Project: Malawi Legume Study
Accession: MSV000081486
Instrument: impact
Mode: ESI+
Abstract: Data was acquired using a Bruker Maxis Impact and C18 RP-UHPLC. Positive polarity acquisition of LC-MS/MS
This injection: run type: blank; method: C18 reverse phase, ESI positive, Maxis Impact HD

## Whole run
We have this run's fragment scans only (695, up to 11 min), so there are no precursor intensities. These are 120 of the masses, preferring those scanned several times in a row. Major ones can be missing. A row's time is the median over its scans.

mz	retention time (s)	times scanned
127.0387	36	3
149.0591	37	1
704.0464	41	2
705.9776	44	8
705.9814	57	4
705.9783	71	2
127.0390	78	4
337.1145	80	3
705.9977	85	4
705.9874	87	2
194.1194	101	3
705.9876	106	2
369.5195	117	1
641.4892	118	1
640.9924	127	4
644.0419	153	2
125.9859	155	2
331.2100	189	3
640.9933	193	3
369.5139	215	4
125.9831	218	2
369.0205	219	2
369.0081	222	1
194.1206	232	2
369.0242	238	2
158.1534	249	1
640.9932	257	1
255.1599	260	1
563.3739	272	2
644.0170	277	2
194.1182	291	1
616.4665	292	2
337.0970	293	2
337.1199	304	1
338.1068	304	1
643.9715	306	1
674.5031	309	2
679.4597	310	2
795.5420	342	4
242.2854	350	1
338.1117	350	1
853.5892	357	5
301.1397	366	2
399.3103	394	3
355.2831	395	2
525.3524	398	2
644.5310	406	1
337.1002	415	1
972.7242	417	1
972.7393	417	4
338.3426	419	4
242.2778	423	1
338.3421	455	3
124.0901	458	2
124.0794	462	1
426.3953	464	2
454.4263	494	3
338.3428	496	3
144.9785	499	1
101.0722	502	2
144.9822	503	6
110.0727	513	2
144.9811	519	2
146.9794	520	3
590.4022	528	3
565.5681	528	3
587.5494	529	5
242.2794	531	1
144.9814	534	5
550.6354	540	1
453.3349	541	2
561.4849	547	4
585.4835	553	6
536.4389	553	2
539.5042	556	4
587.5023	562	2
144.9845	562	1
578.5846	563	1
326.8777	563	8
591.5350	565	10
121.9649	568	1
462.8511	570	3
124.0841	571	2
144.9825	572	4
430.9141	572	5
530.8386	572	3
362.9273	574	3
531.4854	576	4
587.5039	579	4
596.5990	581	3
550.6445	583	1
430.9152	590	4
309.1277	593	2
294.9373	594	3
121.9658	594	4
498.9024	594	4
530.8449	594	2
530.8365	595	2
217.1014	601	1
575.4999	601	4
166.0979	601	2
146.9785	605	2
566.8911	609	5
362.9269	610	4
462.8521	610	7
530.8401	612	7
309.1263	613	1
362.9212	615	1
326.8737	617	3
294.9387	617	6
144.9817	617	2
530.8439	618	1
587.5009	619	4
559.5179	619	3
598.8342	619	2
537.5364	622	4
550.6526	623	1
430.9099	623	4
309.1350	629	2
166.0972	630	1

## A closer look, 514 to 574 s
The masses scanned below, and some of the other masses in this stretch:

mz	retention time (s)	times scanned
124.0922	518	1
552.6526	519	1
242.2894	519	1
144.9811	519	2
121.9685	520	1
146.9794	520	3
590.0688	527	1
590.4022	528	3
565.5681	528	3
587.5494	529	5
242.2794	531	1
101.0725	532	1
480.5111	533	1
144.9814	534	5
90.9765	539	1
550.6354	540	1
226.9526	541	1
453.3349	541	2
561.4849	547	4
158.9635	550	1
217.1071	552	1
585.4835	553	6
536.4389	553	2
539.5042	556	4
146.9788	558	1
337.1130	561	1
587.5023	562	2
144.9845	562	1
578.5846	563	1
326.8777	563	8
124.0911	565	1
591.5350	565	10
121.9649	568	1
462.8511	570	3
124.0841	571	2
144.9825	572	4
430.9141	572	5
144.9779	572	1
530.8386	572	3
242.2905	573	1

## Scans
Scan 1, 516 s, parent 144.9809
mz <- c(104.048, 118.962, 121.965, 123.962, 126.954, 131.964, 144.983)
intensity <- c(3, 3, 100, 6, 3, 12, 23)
Best ion formula, uncertain: C2H7ClO3P+. This scan alone may not settle the call. Some main peaks are unassigned, so the spectrum may be mixed.

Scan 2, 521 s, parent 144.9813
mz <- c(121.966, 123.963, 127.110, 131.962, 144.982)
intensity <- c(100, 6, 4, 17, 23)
Likely inorganic or metal-containing ion. (p = 0.80)

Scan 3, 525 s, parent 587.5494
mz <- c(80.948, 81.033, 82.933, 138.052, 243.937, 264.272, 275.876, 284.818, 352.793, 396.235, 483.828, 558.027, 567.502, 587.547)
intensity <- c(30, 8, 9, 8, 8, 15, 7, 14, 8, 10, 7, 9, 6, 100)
Best ion formula, uncertain: C36H72N2NaO2+. This ion alone may not settle the call.

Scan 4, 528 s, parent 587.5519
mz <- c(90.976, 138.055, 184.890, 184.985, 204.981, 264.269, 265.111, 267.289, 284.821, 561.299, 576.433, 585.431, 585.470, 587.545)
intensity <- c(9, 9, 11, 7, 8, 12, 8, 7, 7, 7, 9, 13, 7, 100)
Best ion formula, uncertain: C36H72N2NaO2+. This ion alone may not settle the call.

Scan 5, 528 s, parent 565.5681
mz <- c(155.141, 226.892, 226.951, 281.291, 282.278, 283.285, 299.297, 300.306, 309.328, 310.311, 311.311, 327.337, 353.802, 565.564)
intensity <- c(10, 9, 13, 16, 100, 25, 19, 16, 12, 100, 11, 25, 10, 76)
Best ion formula, uncertain: C36H73N2O2+. (p = 0.60).
Peak assignments:
282.278 C18H36NO+
299.297 C19H39O2+
309.328 C20H41N2+
310.311 C20H40NO+
327.337 C20H43N2O+
565.564 C36H73N2O2+ (precursor)
Chance of each structure for C36H72N2O2 [M+H]+:
0.20 N-[2-(hexadecanoylamino)ethyl]octadecanamide, CCCCCCCCCCCCCCCCCC(=O)NCCNC(=O)CCCCCCCCCCCCCCC
0.17 N-[4-(hexadecanoylamino)butyl]hexadecanamide, CCCCCCCCCCCCCCCC(=O)NCCCCNC(=O)CCCCCCCCCCCCCCC
0.63 other

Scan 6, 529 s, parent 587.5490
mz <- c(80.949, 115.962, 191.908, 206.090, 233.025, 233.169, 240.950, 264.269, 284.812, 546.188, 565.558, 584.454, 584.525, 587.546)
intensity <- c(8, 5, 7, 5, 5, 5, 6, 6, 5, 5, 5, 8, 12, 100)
Best ion formula, uncertain: C36H72N2NaO2+. This ion alone may not settle the call.

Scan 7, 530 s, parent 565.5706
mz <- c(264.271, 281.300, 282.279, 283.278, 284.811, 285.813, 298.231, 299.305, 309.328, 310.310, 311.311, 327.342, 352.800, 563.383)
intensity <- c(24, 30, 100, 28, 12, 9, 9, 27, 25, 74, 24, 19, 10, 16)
[M+H]+ of C36H72N2O2; a weak lead is N-[2-(hexadecanoylamino)ethyl]octadecanamide, CCCCCCCCCCCCCCCCCC(=O)NCCNC(=O)CCCCCCCCCCCCCCC or something close to it. This scan alone may not settle the call. (p = 0.58).
Peak assignments:
282.279 C18H36NO+
299.305 C18H39N2O+
309.328 C20H41N2+
310.310 C20H40NO+

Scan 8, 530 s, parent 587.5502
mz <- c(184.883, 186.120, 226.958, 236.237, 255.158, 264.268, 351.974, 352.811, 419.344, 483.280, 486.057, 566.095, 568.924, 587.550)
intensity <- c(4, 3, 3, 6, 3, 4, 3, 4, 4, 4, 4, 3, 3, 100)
Appears at about the same time as scan 7, and together they fit one molecule, C36H72N2O2, as [M+H]+ there and [M+Na]+ here. The ion is then C36H72N2NaO2+.

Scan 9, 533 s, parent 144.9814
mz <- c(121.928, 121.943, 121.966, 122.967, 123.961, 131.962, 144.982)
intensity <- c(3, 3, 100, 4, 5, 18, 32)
Likely inorganic or metal-containing ion. (p = 0.80)

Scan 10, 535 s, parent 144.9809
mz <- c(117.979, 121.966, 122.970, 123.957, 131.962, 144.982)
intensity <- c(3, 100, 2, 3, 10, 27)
Likely inorganic or metal-containing ion. This scan alone may not settle the call. (p = 0.60)

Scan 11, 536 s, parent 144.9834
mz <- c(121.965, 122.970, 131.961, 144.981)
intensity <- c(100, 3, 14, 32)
Best ion formula, uncertain: C5H2N2NaS+. This spectrum alone may not be enough to confirm it. Some main peaks are unassigned, so the spectrum may be mixed.

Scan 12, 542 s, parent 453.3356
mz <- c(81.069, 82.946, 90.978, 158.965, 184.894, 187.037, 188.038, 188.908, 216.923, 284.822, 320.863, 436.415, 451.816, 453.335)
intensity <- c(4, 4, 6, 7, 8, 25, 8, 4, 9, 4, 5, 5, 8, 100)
Best ion formula, uncertain: C30H45O3+. This scan alone may not settle the call.

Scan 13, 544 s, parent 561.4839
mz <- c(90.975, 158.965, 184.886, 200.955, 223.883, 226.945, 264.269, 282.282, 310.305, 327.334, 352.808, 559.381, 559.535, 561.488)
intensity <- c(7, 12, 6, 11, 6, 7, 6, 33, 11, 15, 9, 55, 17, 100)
Not annotated.

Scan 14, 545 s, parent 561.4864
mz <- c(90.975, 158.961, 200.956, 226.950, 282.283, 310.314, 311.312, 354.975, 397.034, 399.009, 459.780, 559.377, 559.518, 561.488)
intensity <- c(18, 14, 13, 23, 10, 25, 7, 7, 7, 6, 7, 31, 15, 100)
Best ion formula, uncertain: C34H66NaO4+. This ion alone may not settle the call.

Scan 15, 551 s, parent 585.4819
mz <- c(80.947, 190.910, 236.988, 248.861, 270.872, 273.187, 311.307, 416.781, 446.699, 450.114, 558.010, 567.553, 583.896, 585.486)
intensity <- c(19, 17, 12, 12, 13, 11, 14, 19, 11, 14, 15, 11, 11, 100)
Best ion formula, uncertain: C36H66NaO4+. This scan alone may not settle the call. Some main peaks are unassigned, so the spectrum may be mixed.

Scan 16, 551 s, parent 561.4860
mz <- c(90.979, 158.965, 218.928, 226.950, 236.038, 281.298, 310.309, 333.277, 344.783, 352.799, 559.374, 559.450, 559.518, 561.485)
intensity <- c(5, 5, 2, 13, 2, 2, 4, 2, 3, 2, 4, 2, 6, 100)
Best ion formula, uncertain: C34H66NaO4+. This ion alone may not settle the call.

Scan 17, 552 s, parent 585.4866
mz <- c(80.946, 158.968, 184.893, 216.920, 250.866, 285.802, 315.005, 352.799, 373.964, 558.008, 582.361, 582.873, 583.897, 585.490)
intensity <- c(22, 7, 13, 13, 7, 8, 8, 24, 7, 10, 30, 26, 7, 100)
Best ion formula, uncertain: C38H65O4+. This scan alone may not settle the call. Some main peaks are unassigned, so the spectrum may be mixed.

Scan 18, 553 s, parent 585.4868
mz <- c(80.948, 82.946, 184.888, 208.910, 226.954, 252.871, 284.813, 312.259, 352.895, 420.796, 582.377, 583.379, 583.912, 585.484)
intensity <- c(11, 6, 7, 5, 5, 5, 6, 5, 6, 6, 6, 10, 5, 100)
Best ion formula, uncertain: C38H65O4+. This scan alone may not settle the call.

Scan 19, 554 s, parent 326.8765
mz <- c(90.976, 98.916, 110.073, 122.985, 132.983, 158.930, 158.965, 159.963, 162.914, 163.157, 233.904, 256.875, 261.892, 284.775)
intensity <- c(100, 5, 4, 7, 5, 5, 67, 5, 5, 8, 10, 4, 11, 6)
Likely inorganic or metal-containing ion. (p = 0.80)

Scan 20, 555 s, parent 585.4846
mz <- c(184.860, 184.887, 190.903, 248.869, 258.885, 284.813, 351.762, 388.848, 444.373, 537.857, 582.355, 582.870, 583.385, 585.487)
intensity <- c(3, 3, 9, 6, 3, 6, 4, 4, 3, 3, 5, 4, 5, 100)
Best ion formula, uncertain: C38H65O4+. This scan alone may not settle the call.

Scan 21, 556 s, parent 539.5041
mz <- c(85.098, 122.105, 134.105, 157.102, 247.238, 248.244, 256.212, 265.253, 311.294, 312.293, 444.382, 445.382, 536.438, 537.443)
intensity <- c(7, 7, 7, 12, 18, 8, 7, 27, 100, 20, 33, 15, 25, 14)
Best ion formula, uncertain: C34H67O4+. (p = 0.89). Class: Fatty Acyls.
Peak assignments:
157.102 C12H13+
265.253 C18H33O+
311.294 C20H39O2+

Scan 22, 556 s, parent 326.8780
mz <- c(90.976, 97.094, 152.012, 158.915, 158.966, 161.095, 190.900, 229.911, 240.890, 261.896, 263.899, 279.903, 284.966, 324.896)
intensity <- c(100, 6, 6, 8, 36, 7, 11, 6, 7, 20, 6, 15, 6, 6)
Likely inorganic or metal-containing ion. This scan alone may not settle the call. (p = 0.72)

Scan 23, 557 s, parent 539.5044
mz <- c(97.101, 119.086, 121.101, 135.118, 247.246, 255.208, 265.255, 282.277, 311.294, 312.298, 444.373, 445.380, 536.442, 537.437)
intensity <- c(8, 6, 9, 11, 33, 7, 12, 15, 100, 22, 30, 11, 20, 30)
Best ion formula, uncertain: C34H67O4+. This scan alone may not settle the call. Some main peaks are unassigned, so the spectrum may be mixed.

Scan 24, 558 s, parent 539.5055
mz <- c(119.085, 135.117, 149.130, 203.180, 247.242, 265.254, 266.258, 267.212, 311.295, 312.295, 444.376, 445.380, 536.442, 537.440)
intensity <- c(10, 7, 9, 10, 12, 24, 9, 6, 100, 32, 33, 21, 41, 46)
Best ion formula, uncertain: C34H67O4+. Some main peaks are unassigned, so the spectrum may be mixed.

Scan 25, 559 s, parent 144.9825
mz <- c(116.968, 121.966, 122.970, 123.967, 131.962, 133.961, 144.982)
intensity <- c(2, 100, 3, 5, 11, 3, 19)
Likely inorganic or metal-containing ion. (p = 0.80)

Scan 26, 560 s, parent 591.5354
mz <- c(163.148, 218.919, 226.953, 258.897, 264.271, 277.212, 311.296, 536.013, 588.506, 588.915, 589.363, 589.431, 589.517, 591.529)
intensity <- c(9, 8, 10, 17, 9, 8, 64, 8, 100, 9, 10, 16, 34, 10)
Best ion formula, uncertain: C38H71O4+.

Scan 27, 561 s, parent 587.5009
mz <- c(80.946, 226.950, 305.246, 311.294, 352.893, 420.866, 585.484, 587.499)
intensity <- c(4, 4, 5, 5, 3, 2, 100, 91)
Best ion formula, uncertain: C36H68NaO4+. This scan alone may not settle the call.

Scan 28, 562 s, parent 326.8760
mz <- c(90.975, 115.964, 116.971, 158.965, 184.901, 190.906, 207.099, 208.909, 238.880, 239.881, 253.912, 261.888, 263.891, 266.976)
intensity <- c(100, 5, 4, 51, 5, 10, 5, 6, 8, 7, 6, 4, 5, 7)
Likely inorganic or metal-containing ion. (p = 0.80)

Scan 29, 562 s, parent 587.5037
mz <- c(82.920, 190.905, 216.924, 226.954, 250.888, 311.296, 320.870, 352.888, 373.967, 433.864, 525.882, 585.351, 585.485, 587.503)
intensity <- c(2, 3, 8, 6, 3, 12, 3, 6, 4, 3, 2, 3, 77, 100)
Best ion formula, uncertain: C38H67O4+.

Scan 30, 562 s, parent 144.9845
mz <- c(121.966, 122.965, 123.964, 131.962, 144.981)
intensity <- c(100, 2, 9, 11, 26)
Likely inorganic or metal-containing ion. (p = 0.80)

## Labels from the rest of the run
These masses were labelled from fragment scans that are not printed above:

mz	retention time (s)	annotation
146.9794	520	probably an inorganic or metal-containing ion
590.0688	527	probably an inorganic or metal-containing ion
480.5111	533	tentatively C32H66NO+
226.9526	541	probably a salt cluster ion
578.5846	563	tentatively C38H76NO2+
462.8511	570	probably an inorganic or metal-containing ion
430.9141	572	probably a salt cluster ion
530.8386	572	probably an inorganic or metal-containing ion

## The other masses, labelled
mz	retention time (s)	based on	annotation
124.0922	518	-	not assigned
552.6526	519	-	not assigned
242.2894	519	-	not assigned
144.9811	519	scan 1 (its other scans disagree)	tentatively C2H7ClO3P+ (the spectrum may be mixed)
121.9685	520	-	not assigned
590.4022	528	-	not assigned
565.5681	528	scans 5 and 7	tentatively N-[2-(hexadecanoylamino)ethyl]octadecanamide or an isomer, C36H72N2O2 [M+H]+, usually a lab contaminant
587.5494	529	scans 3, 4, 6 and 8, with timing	probably [M+Na]+ of the molecule that gives 565.5681 (tentatively N-[2-(hexadecanoylamino)ethyl]octadecanamide or an isomer), usually a lab contaminant
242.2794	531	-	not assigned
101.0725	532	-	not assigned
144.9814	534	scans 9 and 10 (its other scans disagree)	probably an inorganic or metal-containing ion
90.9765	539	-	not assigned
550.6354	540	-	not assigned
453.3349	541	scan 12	tentatively C30H45O3+
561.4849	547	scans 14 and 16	tentatively C34H66NaO4+
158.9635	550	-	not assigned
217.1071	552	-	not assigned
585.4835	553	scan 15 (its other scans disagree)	tentatively C36H66NaO4+ (the spectrum may be mixed)
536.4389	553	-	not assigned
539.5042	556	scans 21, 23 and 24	tentatively C34H67O4+
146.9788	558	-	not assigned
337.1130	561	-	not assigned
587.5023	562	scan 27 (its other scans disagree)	tentatively C36H68NaO4+
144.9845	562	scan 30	probably an inorganic or metal-containing ion
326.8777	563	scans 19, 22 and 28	probably an inorganic or metal-containing ion
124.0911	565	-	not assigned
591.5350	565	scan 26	tentatively C38H71O4+
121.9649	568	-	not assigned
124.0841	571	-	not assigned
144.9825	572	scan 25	probably an inorganic or metal-containing ion
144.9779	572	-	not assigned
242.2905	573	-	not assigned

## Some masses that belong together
- At 528 s, 2 masses probably come from one molecule, tentatively N-[2-(hexadecanoylamino)ethyl]octadecanamide or an isomer (C36H72N2O2), usually a lab contaminant: 565.5681 [M+H]+ and 587.5494 [M+Na]+.